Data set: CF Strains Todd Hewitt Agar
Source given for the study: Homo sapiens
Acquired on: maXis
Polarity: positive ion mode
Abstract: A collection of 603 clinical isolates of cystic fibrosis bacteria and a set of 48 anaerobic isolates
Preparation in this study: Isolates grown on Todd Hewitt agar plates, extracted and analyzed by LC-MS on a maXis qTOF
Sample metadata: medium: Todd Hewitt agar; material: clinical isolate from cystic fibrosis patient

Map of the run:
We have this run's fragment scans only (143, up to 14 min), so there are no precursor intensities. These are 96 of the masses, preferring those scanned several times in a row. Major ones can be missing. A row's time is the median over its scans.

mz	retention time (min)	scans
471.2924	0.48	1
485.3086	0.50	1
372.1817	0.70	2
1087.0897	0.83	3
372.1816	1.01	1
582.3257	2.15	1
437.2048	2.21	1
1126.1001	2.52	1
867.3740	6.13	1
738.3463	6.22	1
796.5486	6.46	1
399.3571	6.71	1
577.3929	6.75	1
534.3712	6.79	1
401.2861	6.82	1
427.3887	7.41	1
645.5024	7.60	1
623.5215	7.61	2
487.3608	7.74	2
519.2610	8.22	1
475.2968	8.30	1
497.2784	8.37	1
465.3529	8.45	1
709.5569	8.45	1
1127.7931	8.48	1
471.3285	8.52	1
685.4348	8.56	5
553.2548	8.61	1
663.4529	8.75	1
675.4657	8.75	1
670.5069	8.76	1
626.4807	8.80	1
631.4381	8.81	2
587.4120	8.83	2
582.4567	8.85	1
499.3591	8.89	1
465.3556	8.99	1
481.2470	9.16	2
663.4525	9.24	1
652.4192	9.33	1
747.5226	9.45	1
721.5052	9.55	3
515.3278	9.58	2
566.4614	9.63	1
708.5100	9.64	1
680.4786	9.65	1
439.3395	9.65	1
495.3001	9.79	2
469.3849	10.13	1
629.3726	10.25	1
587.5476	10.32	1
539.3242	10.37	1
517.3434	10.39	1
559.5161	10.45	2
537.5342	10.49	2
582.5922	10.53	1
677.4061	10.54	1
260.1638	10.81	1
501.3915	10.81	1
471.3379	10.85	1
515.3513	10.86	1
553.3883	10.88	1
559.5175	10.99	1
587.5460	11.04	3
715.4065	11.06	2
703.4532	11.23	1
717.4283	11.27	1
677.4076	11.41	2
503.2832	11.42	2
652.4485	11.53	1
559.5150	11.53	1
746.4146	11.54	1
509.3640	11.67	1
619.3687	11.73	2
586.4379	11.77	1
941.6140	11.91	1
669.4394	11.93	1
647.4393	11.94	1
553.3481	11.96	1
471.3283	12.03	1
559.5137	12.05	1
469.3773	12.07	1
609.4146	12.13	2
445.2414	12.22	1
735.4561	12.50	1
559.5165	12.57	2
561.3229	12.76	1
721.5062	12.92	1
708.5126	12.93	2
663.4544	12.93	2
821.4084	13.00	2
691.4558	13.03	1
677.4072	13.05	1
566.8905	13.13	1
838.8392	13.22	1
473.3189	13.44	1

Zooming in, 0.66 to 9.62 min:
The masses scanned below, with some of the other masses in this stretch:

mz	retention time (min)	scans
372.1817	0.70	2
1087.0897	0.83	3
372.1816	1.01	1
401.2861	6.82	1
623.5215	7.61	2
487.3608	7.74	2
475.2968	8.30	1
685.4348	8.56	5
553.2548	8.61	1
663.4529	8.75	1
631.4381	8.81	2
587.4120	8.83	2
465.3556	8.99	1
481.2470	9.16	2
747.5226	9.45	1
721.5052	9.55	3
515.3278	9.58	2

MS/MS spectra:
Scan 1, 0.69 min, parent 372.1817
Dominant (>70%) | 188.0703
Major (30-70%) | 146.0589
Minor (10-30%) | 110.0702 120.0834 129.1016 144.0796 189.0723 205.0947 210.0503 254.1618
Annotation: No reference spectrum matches. Formula: undetermined.

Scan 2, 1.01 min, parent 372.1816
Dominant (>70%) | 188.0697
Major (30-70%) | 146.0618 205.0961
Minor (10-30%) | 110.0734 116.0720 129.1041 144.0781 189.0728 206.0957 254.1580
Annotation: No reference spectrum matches. Formula: undetermined.

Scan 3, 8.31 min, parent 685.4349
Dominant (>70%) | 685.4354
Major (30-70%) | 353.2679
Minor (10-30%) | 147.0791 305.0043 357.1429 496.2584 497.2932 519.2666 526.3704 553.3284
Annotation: Ion formula probably C42H63NaO4P+. This ion alone may not settle the call.

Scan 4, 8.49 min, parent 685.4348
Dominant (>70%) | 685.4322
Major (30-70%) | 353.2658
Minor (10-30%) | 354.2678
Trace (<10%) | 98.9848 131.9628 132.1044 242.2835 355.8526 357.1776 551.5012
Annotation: Ion formula probably C42H63NaO4P+. This ion alone may not settle the call.

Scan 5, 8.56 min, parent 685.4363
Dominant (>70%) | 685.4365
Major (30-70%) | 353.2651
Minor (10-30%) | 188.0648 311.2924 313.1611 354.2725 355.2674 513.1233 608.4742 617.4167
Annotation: Ion formula C42H63NaO4P+; adduct and structure open. This ion alone may not settle the call.

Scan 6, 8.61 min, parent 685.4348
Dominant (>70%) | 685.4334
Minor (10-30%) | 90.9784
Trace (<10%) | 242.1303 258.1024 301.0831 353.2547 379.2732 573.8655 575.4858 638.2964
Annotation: Ion formula probably C42H63NaO4P+. This ion alone may not settle the call.

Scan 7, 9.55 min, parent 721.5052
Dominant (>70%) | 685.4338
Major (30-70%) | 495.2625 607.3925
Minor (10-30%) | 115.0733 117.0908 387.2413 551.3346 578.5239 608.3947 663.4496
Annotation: Ion formula probably C44H70N2O4P+. This ion alone may not settle the call.

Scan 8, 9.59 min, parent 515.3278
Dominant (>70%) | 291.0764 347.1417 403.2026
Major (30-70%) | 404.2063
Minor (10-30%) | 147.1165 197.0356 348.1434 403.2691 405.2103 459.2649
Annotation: Assigned product ions: 459.2649 C27H40O4P+, 403.2026 C23H32O4P+, 347.1417 C19H24O4P+, 291.0764 C15H16O4P+, 197.0356 C9H10O3P+, 147.1165 C11H15+. C31H48O4P+; most likely C31H47O4P as [M+H]+. No structure assigned.
Chance of each structure for C31H47O4P [M+H]+:
  CC(=O)CP(=O)(Oc1ccc(C(C)(C)C)cc1C(C)(C)C)Oc1ccc(C(C)(C)C)cc1C(C)(C)C (in silico) (6%)
  CC(C)(C)c1cc2c(c(C(C)(C)C)c1)OP(=O)(O)Oc1c(cc(C(C)(C)C)cc1C(C)(C)C)CCC2 (6%)
  something else (88%)

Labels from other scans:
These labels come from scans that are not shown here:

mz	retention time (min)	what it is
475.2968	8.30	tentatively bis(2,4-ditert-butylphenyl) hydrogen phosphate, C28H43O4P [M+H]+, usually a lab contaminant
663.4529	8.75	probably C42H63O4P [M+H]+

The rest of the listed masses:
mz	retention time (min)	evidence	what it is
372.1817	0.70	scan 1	no label
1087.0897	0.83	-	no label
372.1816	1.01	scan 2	no label
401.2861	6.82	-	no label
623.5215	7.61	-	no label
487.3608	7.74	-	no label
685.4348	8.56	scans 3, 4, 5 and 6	tentatively C42H63NaO4P+
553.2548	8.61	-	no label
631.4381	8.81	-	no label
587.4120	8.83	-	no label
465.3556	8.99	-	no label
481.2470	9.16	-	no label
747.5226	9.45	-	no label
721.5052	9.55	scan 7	tentatively C44H70N2O4P+
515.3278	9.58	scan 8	probably C31H47O4P [M+H]+